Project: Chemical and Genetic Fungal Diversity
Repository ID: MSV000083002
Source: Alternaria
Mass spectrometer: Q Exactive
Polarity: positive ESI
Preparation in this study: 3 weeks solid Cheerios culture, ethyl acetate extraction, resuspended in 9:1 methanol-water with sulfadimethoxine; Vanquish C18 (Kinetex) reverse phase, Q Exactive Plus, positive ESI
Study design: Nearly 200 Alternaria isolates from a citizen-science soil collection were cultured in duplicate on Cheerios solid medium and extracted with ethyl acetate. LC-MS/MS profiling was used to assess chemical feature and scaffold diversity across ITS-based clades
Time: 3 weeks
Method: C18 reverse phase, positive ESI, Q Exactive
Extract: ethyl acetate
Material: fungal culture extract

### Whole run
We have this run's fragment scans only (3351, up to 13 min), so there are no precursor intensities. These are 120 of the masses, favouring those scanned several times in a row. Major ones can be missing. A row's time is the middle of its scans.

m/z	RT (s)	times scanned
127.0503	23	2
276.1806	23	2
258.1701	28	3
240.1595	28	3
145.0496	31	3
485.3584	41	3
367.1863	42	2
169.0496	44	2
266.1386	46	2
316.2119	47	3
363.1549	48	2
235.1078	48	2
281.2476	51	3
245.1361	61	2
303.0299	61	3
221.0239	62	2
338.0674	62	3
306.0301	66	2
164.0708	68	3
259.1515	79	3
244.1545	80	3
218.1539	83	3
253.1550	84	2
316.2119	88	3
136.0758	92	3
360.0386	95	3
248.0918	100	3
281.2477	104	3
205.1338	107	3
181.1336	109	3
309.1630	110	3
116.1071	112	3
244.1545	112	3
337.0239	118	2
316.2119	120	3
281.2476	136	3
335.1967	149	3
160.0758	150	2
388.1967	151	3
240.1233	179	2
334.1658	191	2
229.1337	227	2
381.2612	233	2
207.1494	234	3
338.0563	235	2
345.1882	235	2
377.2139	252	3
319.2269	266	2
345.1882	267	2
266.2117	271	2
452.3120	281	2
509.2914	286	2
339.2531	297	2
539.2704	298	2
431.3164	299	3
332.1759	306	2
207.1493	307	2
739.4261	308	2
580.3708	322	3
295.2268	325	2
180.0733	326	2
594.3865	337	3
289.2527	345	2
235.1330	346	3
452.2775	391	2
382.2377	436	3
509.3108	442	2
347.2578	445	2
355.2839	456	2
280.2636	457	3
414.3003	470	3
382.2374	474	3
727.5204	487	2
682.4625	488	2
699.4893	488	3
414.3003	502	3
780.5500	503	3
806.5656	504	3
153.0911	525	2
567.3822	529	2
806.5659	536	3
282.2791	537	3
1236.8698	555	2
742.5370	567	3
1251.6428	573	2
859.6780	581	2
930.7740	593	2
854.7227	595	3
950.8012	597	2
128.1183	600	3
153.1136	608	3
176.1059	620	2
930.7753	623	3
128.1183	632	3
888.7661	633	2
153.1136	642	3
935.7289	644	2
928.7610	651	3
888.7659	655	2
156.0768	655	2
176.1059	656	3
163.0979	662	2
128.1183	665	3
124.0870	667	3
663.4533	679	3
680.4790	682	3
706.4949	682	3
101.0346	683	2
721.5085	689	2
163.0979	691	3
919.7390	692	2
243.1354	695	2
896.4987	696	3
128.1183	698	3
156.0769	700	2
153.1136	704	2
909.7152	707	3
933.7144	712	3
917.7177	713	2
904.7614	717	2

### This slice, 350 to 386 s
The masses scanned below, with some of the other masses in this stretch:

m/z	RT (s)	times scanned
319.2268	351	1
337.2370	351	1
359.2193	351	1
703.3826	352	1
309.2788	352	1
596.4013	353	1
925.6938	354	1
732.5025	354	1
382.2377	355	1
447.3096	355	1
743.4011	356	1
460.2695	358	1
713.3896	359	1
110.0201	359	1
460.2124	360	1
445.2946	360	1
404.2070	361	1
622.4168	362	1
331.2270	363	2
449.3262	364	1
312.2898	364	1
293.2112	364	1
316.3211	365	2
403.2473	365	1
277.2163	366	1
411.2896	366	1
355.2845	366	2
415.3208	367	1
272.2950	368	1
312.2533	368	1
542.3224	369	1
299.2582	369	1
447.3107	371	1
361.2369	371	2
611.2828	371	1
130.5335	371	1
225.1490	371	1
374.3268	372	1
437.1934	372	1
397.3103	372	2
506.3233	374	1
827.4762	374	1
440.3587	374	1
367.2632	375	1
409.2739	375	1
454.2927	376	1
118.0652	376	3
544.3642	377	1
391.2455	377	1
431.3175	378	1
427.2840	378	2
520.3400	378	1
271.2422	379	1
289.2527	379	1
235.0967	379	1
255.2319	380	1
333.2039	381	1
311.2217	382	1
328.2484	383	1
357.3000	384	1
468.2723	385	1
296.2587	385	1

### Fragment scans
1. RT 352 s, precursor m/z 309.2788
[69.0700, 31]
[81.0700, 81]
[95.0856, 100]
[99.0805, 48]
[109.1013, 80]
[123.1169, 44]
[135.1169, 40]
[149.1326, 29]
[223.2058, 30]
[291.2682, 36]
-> The ion is C20H37O2+. Estimated probability 1.00. Likely class: Fatty Acyls.
Assigned peaks:
  291.2682: C20H35O+ (loss of H2O)
  223.2058: C15H27O+ (loss of C5H10O)
  149.1326: C11H17+ (loss of C9H20O2)
  135.1169: C10H15+ (loss of C10H22O2)
  123.1169: C9H15+ (loss of C11H22O2)
  109.1013: C8H13+
  99.0805: C6H11O+
  95.0856: C7H11+
  81.0700: C6H9+
  69.0700: C5H9+

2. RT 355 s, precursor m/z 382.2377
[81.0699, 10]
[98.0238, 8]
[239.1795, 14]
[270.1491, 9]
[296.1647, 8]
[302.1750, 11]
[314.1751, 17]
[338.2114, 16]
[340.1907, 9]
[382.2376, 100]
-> The ion is C24H32NO3+. Estimated probability 1.00.
Assigned peaks:
  382.2376: precursor
  340.1907: C21H26NO3+ (loss of C3H6)
  338.2114: C22H28NO2+ (loss of C2H4O)
  314.1751: C19H24NO3+ (loss of C5H8)
  302.1750: C18H24NO3+ (loss of C6H8)
  296.1647: C19H22NO2+ (loss of C5H10O)
  270.1491: C17H20NO2+ (loss of C7H12O)
  239.1795: C18H23+ (loss of C6H9NO3)
  98.0238: C4H4NO2+
  81.0699: C6H9+

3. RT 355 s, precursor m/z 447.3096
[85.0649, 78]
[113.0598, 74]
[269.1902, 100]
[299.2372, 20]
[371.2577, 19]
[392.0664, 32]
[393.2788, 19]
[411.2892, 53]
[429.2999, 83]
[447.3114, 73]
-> The ion is C27H43O5+. Estimated probability 1.00. Likely class: Steroids and steroid derivatives.
Assigned peaks:
  447.3114: precursor
  429.2999: C27H41O4+ (loss of H2O)
  411.2892: C27H39O3+ (loss of 2 H2O)
  393.2788: C27H37O2+ (loss of 3 H2O)
  371.2577: C24H35O3+ (loss of C3H8O2)
  299.2372: C21H31O+ (loss of C6H12O4)
  269.1902: C19H25O+ (loss of C8H18O4)
  113.0598: C6H9O2+
  85.0649: C5H9O+

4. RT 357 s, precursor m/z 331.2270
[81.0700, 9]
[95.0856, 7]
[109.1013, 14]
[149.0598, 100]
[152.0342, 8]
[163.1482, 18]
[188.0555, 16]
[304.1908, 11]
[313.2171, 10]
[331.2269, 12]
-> The ion is C21H31O3+. Estimated probability 1.00. Likely class: Prenol lipids.
Assigned peaks:
  331.2269: precursor
  313.2171: C21H29O2+ (loss of H2O)
  163.1482: C12H19+ (loss of C9H12O3)
  149.0598: C9H9O2+ (loss of C12H22O)
  109.1013: C8H13+
  95.0856: C7H11+
  81.0700: C6H9+

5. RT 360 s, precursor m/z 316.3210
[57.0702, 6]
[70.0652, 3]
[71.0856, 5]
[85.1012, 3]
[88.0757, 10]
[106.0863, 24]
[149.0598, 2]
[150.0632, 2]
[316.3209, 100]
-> The ion is C19H42NO2+. Estimated probability 1.00.
Assigned peaks:
  316.3209: precursor
  85.1012: C6H13+
  71.0856: C5H11+
  57.0702: C4H9+

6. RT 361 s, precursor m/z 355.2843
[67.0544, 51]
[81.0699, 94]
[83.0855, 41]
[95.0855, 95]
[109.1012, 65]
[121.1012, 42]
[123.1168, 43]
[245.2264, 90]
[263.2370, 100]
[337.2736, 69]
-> The ion is C21H39O4+. Estimated probability 1.00.
Assigned peaks:
  337.2736: C21H37O3+ (loss of H2O)
  263.2370: C18H31O+ (loss of C3H8O3)
  245.2264: C18H29+
  123.1168: C9H15+
  121.1012: C9H13+
  109.1012: C8H13+
  95.0855: C7H11+
  83.0855: C6H11+
  81.0699: C6H9+
  67.0544: C5H7+

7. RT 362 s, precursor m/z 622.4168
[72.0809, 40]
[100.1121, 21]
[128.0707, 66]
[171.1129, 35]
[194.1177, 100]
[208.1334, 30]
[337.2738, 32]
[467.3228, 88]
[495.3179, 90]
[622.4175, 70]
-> C32H56N5O7+; most likely C32H55N5O7 as [M+H]+. No structure assigned. Estimated probability 1.00. Likely class: Peptidomimetics.
Assigned peaks:
  622.4175: precursor
  495.3179: C25H43N4O6+ (loss of C7H13NO)
  467.3228: C24H43N4O5+ (loss of C8H13NO2)
  337.2738: C21H37O3+
  208.1334: C12H18NO2+
  194.1177: C11H16NO2+
  171.1129: C8H15N2O2+
  128.0707: C6H10NO2+
  100.1121: C6H14N+
  72.0809: C4H10N+

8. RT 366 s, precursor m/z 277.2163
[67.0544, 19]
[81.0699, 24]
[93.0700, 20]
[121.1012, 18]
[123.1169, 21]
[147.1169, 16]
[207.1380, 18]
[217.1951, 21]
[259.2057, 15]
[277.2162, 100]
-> The ion is C18H29O2+. Estimated probability 1.00. Likely class: Fatty Acyls. May be an in-source fragment.
Assigned peaks:
  277.2162: precursor
  259.2057: C18H27O+ (loss of H2O)
  217.1951: C16H25+ (loss of C2H4O2)
  207.1380: C13H19O2+ (loss of C5H10)
  147.1169: C11H15+ (loss of C7H14O2)
  123.1169: C9H15+ (loss of C9H14O2)
  121.1012: C9H13+ (loss of C9H16O2)
  93.0700: C7H9+ (loss of C11H20O2)
  81.0699: C6H9+ (loss of C12H20O2)
  67.0544: C5H7+

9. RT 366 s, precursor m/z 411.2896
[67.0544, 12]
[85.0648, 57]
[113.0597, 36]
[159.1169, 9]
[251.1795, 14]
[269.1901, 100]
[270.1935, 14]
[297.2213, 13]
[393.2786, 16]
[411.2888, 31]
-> The ion is C27H39O3+. Estimated probability 1.00. Likely class: Steroids and steroid derivatives.
Assigned peaks:
  411.2888: precursor
  393.2786: C27H37O2+ (loss of H2O)
  297.2213: C21H29O+ (loss of C6H10O2)
  269.1901: C19H25O+ (loss of C8H14O2)
  251.1795: C19H23+ (loss of C8H16O3)
  159.1169: C12H15+
  113.0597: C6H9O2+
  85.0648: C5H9O+
  67.0544: C5H7+

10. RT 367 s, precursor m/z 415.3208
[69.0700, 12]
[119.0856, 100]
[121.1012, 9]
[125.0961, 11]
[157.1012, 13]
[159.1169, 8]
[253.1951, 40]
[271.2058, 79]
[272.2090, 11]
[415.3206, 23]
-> C27H42O3, [M+H]+: diosgenin or an isomer (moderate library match). OC1CCC2(C)C(=CCC3C2CCC2(C)C3CC3OC4(CCC(C)CO4)C(C)C32)C1.
Assigned peaks:
  415.3206: precursor
  271.2058: C19H27O+ (loss of C8H16O2)
  253.1951: C19H25+ (loss of C8H18O3)
  159.1169: C12H15+
  157.1012: C12H13+
  121.1012: C9H13+
  119.0856: C9H11+

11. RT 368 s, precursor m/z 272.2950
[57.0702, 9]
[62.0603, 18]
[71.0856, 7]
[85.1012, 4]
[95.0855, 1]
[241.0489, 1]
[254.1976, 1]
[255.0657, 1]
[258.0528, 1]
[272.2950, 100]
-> The ion is C17H38NO+. Estimated probability 1.00.
Assigned peaks:
  272.2950: precursor
  95.0855: C7H11+
  85.1012: C6H13+ (loss of C11H25NO)
  71.0856: C5H11+
  62.0603: C2H8NO+
  57.0702: C4H9+

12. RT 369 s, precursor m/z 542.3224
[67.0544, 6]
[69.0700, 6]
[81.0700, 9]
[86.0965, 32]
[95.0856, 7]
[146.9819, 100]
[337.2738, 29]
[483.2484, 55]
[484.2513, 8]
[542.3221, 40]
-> C26H50NNaO7P+; most likely C26H50NO7P as [M+Na]+. No structure assigned. Estimated probability 0.97. Likely class: Glycerophospholipids.
Assigned peaks:
  542.3221: precursor
  483.2484: C23H41NaO7P+ (loss of C3H9N)
  337.2738: C21H37O3+
  146.9819: C2H5NaO4P+
  95.0856: C7H11+
  86.0965: C5H12N+
  81.0700: C6H9+
  69.0700: C5H9+
  67.0544: C5H7+

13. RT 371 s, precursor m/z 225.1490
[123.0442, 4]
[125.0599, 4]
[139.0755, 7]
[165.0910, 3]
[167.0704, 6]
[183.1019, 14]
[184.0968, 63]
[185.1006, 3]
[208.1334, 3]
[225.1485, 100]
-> Tentative composition C13H21O3+.

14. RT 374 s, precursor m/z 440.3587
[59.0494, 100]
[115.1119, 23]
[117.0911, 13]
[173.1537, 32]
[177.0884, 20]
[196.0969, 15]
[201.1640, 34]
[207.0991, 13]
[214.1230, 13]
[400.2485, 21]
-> C22H50NO7+; most likely C22H46O7 as [M+NH4]+. No structure assigned. Estimated probability 0.88. Likely class: Organooxygen compounds. This scan alone may not settle the call.
Chance of each structure for C22H46O7 [M+NH4]+:
  CCCCOCC(C)OCC(C)OCC(C)OCC(C)OCC(C)OCC(C)O, p=0.24
  CCCCOC(C)COC(C)COC(C)COC(C)COC(C)COC(C)CO, p=0.14
  CC(C)COC(C)COC(C)COC(C)COC(C)COC(C)COC(C)CO, p=0.03
  none of these, p=0.59
Assigned peaks:
  201.1640: C15H21+
  173.1537: C10H21O2+
  117.0911: C6H13O2+
  115.1119: C7H15O+
  59.0494: C3H7O+

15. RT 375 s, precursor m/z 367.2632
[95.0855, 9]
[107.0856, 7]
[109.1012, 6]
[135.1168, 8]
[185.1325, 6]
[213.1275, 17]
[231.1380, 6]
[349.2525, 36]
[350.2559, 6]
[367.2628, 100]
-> The ion is C25H35O2+. Estimated probability 1.00. Likely class: Prenol lipids.
Assigned peaks:
  367.2628: precursor
  349.2525: C25H33O+ (loss of H2O)
  231.1380: C15H19O2+ (loss of C10H16)
  213.1275: C15H17O+ (loss of C10H18O)
  185.1325: C14H17+ (loss of C11H18O2)
  135.1168: C10H15+
  109.1012: C8H13+
  107.0856: C8H11+
  95.0855: C7H11+

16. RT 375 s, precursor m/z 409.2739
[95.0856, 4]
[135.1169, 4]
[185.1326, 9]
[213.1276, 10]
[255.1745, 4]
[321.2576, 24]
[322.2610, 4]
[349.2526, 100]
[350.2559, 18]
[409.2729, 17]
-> The ion is C27H37O3+. Estimated probability 0.96.
Assigned peaks:
  409.2729: precursor
  349.2526: C25H33O+ (loss of C2H4O2)
  321.2576: C24H33+ (loss of C3H4O3)
  213.1276: C15H17O+ (loss of C12H20O2)
  185.1326: C14H17+

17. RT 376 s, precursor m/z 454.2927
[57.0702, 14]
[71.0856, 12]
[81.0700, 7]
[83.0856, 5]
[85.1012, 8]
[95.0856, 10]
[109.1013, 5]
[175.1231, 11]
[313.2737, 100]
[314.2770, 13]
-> Lipid: LPE 16:0 (C21H44NO7P, [M+H]+).
Assigned peaks:
  313.2737: C19H37O3+ (loss of C2H8NO4P)
  109.1013: C8H13+
  95.0856: C7H11+
  85.1012: C6H13+
  83.0856: C6H11+
  81.0700: C6H9+
  71.0856: C5H11+
  57.0702: C4H9+

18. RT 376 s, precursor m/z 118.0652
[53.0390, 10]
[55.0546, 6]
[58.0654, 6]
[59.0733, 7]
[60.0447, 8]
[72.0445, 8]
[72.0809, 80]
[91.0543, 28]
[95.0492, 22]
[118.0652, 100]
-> Tentative composition C8H8N+.

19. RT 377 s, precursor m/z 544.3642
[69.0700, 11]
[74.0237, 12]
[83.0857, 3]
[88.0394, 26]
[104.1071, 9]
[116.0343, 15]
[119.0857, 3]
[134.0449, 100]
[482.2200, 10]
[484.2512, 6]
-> Tentative composition C32H50NO6+. This scan alone may not settle the call. Estimated probability 0.61.
Assigned peaks:
  134.0449: C4H8NO4+
  116.0343: C4H6NO3+
  104.1071: C5H14NO+
  88.0394: C3H6NO2+
  74.0237: C2H4NO2+
  69.0700: C5H9+

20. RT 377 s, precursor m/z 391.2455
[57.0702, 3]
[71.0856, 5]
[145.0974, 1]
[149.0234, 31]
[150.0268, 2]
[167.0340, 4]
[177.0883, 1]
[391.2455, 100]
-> Tentative composition C21H36NaO5+. This scan alone may not settle the call. Estimated probability 0.81.
Assigned peaks:
  391.2455: precursor
  167.0340: C8H7O4+
  149.0234: C8H5O3+
  71.0856: C5H11+
  57.0702: C4H9+

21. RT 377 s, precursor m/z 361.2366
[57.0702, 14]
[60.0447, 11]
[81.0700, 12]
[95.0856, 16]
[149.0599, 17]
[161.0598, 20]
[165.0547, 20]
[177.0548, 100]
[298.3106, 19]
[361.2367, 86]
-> Tentative composition C22H33O4+. This scan alone may not settle the call. Estimated probability 0.71.
Assigned peaks:
  361.2367: precursor
  177.0548: C10H9O3+ (loss of C12H24O)
  165.0547: C9H9O3+ (loss of C13H24O)
  161.0598: C10H9O2+
  149.0599: C9H9O2+
  95.0856: C7H11+
  81.0700: C6H9+
  57.0702: C4H9+

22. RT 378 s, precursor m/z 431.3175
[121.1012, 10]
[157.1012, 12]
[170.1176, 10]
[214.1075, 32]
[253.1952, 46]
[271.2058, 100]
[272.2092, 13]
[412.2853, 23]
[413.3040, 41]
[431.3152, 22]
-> C27H43O4+; most likely C27H42O4 as [M+H]+. No structure assigned. Estimated probability 0.97. Likely class: Steroids and steroid derivatives.
Assigned peaks:
  431.3152: precursor
  413.3040: C27H41O3+ (loss of H2O)
  271.2058: C19H27O+ (loss of C8H16O3)
  253.1952: C19H25+ (loss of C8H18O4)
  157.1012: C12H13+
  121.1012: C9H13+

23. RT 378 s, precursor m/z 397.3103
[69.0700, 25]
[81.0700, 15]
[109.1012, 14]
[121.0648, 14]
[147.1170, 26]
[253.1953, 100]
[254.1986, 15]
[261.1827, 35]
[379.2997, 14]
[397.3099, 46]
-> The ion is C27H41O2+. Estimated probability 1.00.
Chance of each structure:
  diosgenin, CC1CCC2(OC1)OC1CC3C4CC=C5CC(O)CCC5(C)C4CCC3(C)C1C2C as [M+H-H2O]+, p=0.08
  CC1CCC2(OC1)OC1CC3C4CC=C5CC=CCC5(C)C4CCC3(C)C1C2C as [M+H]+ (in silico), p=0.03
  Pseudodiosgenin, CC1=C(CCC(C)CO)OC2CC3C4CC=C5CC(O)CCC5(C)C4CCC3(C)C12 as [M+H-H2O]+, p=0.03
  none of these, p=0.86
Assigned peaks:
  397.3099: precursor
  379.2997: C27H39O+ (loss of H2O)
  253.1953: C19H25+ (loss of C8H16O2)
  147.1170: C11H15+
  121.0648: C8H9O+
  109.1012: C8H13+
  81.0700: C6H9+
  69.0700: C5H9+

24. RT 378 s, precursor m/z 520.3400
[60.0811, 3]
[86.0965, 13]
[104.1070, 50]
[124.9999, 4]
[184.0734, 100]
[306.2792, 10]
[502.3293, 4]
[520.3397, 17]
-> [M+H]+ of LPC 18:2, C26H50NO7P (rule-based lipid annotation).
Assigned peaks:
  520.3397: precursor
  502.3293: C26H49NO6P+ (loss of H2O)
  306.2792: C20H36NO+
  184.0734: C5H15NO4P+
  124.9999: C2H6O4P+
  104.1070: C5H14NO+
  86.0965: C5H12N+

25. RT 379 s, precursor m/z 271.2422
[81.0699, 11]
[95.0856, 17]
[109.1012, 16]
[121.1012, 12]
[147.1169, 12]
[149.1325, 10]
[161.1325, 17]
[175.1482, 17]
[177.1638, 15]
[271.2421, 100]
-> The ion is C20H31+. Estimated probability 1.00.
Assigned peaks:
  271.2421: precursor
  177.1638: C13H21+ (loss of C7H10)
  175.1482: C13H19+ (loss of C7H12)
  161.1325: C12H17+ (loss of C8H14)
  149.1325: C11H17+ (loss of C9H14)
  147.1169: C11H15+ (loss of C9H16)
  121.1012: C9H13+ (loss of C11H18)
  109.1012: C8H13+ (loss of C12H18)
  95.0856: C7H11+ (loss of C13H20)
  81.0699: C6H9+ (loss of C14H22)

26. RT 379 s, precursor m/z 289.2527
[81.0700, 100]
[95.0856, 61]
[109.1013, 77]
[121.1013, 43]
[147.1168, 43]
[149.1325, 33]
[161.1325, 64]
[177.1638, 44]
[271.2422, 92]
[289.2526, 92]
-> The ion is C20H33O+. Estimated probability 1.00. Likely class: Prenol lipids.
Assigned peaks:
  289.2526: precursor
  271.2422: C20H31+ (loss of H2O)
  177.1638: C13H21+ (loss of C7H12O)
  161.1325: C12H17+ (loss of C8H16O)
  149.1325: C11H17+ (loss of C9H16O)
  147.1168: C11H15+ (loss of C9H18O)
  121.1013: C9H13+ (loss of C11H20O)
  109.1013: C8H13+ (loss of C12H20O)
  95.0856: C7H11+ (loss of C13H22O)
  81.0700: C6H9+

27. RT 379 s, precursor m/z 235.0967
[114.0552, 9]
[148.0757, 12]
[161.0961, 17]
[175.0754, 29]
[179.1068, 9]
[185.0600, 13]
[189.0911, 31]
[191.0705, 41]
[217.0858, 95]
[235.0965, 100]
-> C13H15O4+; most likely C13H14O4 as [M+H]+. No structure assigned. Estimated probability 0.83.
Assigned peaks:
  235.0965: precursor
  217.0858: C13H13O3+ (loss of H2O)
  191.0705: C11H11O3+ (loss of C2H4O)
  189.0911: C12H13O2+ (loss of CH2O2)
  185.0600: C12H9O2+
  179.1068: C11H15O2+ (loss of C2O2)
  175.0754: C11H11O2+ (loss of C2H4O2)
  161.0961: C11H13O+ (loss of C2H2O3)

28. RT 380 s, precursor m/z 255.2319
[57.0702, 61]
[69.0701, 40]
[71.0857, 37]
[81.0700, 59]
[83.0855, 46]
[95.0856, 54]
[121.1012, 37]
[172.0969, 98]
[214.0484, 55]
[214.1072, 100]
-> Low-mass fragments fit 95.0856 C7H11+, 83.0855 C6H11+, 81.0700 C6H9+, 71.0857 C5H11+, 69.0701 C5H9+, 57.0702 C4H9+.

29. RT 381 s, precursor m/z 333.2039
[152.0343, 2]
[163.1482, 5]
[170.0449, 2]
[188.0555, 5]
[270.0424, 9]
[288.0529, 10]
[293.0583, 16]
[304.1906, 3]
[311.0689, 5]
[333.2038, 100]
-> Tentative composition C18H30NaO4+. This scan alone may not settle the call.

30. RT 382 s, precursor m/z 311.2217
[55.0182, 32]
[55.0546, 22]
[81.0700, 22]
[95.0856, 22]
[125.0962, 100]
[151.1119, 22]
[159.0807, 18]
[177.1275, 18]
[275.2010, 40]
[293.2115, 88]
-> The ion is C18H31O4+. Estimated probability 1.00.
Assigned peaks:
  293.2115: C18H29O3+ (loss of H2O)
  275.2010: C18H27O2+ (loss of 2 H2O)
  177.1275: C12H17O+ (loss of C6H14O3)
  159.0807: C11H11O+
  151.1119: C10H15O+ (loss of C8H16O3)
  125.0962: C8H13O+ (loss of C10H18O3)
  95.0856: C7H11+
  81.0700: C6H9+
  55.0546: C4H7+
  55.0182: C3H3O+

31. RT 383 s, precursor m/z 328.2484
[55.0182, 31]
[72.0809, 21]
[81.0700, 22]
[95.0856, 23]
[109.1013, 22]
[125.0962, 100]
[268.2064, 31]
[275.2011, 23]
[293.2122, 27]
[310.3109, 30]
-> The ion is C18H34NO4+. Estimated probability 1.00.
Assigned peaks:
  293.2122: C18H29O3+ (loss of H2O + NH3)
  275.2011: C18H27O2+ (loss of 2 H2O + NH3)
  125.0962: C8H13O+
  109.1013: C8H13+
  95.0856: C7H11+
  81.0700: C6H9+
  55.0182: C3H3O+

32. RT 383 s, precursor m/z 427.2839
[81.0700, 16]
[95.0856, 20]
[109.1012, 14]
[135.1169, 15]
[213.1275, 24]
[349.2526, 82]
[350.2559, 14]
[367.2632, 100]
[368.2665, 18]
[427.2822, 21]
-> Level 3: related to the [M+H]+ ion of 1-Naphthalenepentanoic acid, decahydro-5-(methoxycarbonyl)-beta,5,8a-trimethyl-2-methylene-, C=C1CCC2C(C)(C(=O)OC)CCCC2(C)C1CCC(C)CC(=O)O, with +C6H4 (+76.0313 Da). Ion C27H39O4+, neutral C27H38O4. The link is tentative.
Assigned peaks:
  427.2822: precursor
  367.2632: C25H35O2+ (loss of C2H4O2)
  349.2526: C25H33O+ (loss of C2H6O3)
  135.1169: C10H15+
  109.1012: C8H13+
  95.0856: C7H11+
  81.0700: C6H9+

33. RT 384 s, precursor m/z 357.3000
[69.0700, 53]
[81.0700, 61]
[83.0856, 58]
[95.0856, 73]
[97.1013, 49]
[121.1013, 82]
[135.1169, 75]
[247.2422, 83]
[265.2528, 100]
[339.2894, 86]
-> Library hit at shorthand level: MG 18:1 | C21H40O4 | [M+H]+. (monoacylglycerol).
Assigned peaks:
  339.2894: C21H39O3+ (loss of H2O)
  265.2528: C18H33O+ (loss of C3H8O3)
  247.2422: C18H31+
  135.1169: C10H15+
  121.1013: C9H13+
  97.1013: C7H13+
  95.0856: C7H11+
  83.0856: C6H11+
  81.0700: C6H9+
  69.0700: C5H9+

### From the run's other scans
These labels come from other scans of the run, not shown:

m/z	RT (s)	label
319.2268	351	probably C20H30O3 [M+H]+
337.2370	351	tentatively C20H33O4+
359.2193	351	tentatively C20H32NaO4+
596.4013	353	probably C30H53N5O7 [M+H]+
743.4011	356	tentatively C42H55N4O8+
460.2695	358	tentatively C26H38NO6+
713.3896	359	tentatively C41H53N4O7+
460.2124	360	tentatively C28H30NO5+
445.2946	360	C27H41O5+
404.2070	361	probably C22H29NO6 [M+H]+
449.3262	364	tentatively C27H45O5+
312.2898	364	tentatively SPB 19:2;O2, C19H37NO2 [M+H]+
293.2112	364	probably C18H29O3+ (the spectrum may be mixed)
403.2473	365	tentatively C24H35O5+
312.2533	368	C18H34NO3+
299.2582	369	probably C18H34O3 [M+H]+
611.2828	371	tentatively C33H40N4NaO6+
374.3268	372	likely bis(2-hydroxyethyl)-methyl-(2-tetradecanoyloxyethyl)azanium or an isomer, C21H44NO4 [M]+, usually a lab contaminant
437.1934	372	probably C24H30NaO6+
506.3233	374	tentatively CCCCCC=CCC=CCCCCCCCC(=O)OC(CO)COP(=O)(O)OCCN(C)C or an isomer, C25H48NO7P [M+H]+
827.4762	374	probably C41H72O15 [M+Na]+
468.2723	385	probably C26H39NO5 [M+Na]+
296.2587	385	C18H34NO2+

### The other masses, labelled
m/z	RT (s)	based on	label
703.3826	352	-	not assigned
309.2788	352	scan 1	C20H37O2+
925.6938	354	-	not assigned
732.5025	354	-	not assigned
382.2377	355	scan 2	C24H32NO3+
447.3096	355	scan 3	C27H43O5+
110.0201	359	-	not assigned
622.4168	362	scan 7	probably C32H55N5O7 [M+H]+
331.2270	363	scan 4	C21H31O3+
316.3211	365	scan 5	C19H42NO2+
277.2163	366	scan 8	C18H29O2+
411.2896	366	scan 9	C27H39O3+
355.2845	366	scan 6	C21H39O4+
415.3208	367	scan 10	tentatively diosgenin or an isomer, C27H42O3 [M+H]+
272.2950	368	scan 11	C17H38NO+
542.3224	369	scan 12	probably C26H50NO7P [M+Na]+
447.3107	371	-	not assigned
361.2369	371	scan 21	tentatively C22H33O4+
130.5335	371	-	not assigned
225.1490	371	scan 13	tentatively C13H21O3+
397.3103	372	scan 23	C27H41O2+
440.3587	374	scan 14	probably C22H46O7 [M+NH4]+
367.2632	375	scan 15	C25H35O2+
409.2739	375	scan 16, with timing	probably [M+H-H2O]+ of the molecule that gives 427.2840 (C27H38O4)
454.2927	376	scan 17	LPE 16:0, C21H44NO7P [M+H]+
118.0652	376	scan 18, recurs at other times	tentatively C8H8N+ (perhaps background, or a peak's tail)
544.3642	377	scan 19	tentatively C32H50NO6+
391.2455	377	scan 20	tentatively C21H36NaO5+
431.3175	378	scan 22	probably C27H42O4 [M+H]+
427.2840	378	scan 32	probably C27H38O4 [M+H]+
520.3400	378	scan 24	LPC 18:2, C26H50NO7P [M+H]+
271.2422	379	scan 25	C20H31+
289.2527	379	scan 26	C20H33O+
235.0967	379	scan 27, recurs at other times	probably C13H14O4 [M+H]+ (perhaps background, or a peak's tail)
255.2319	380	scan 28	not assigned
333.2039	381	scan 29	tentatively C18H30NaO4+
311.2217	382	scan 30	C18H31O4+
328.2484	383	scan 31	C18H34NO4+
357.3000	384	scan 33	putatively MG 18:1, C21H40O4 [M+H]+

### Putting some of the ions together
- At 378 s, 2 masses probably come from one molecule, C27H38O4: 427.2840 [M+H]+ and 409.2739 [M+H-H2O]+.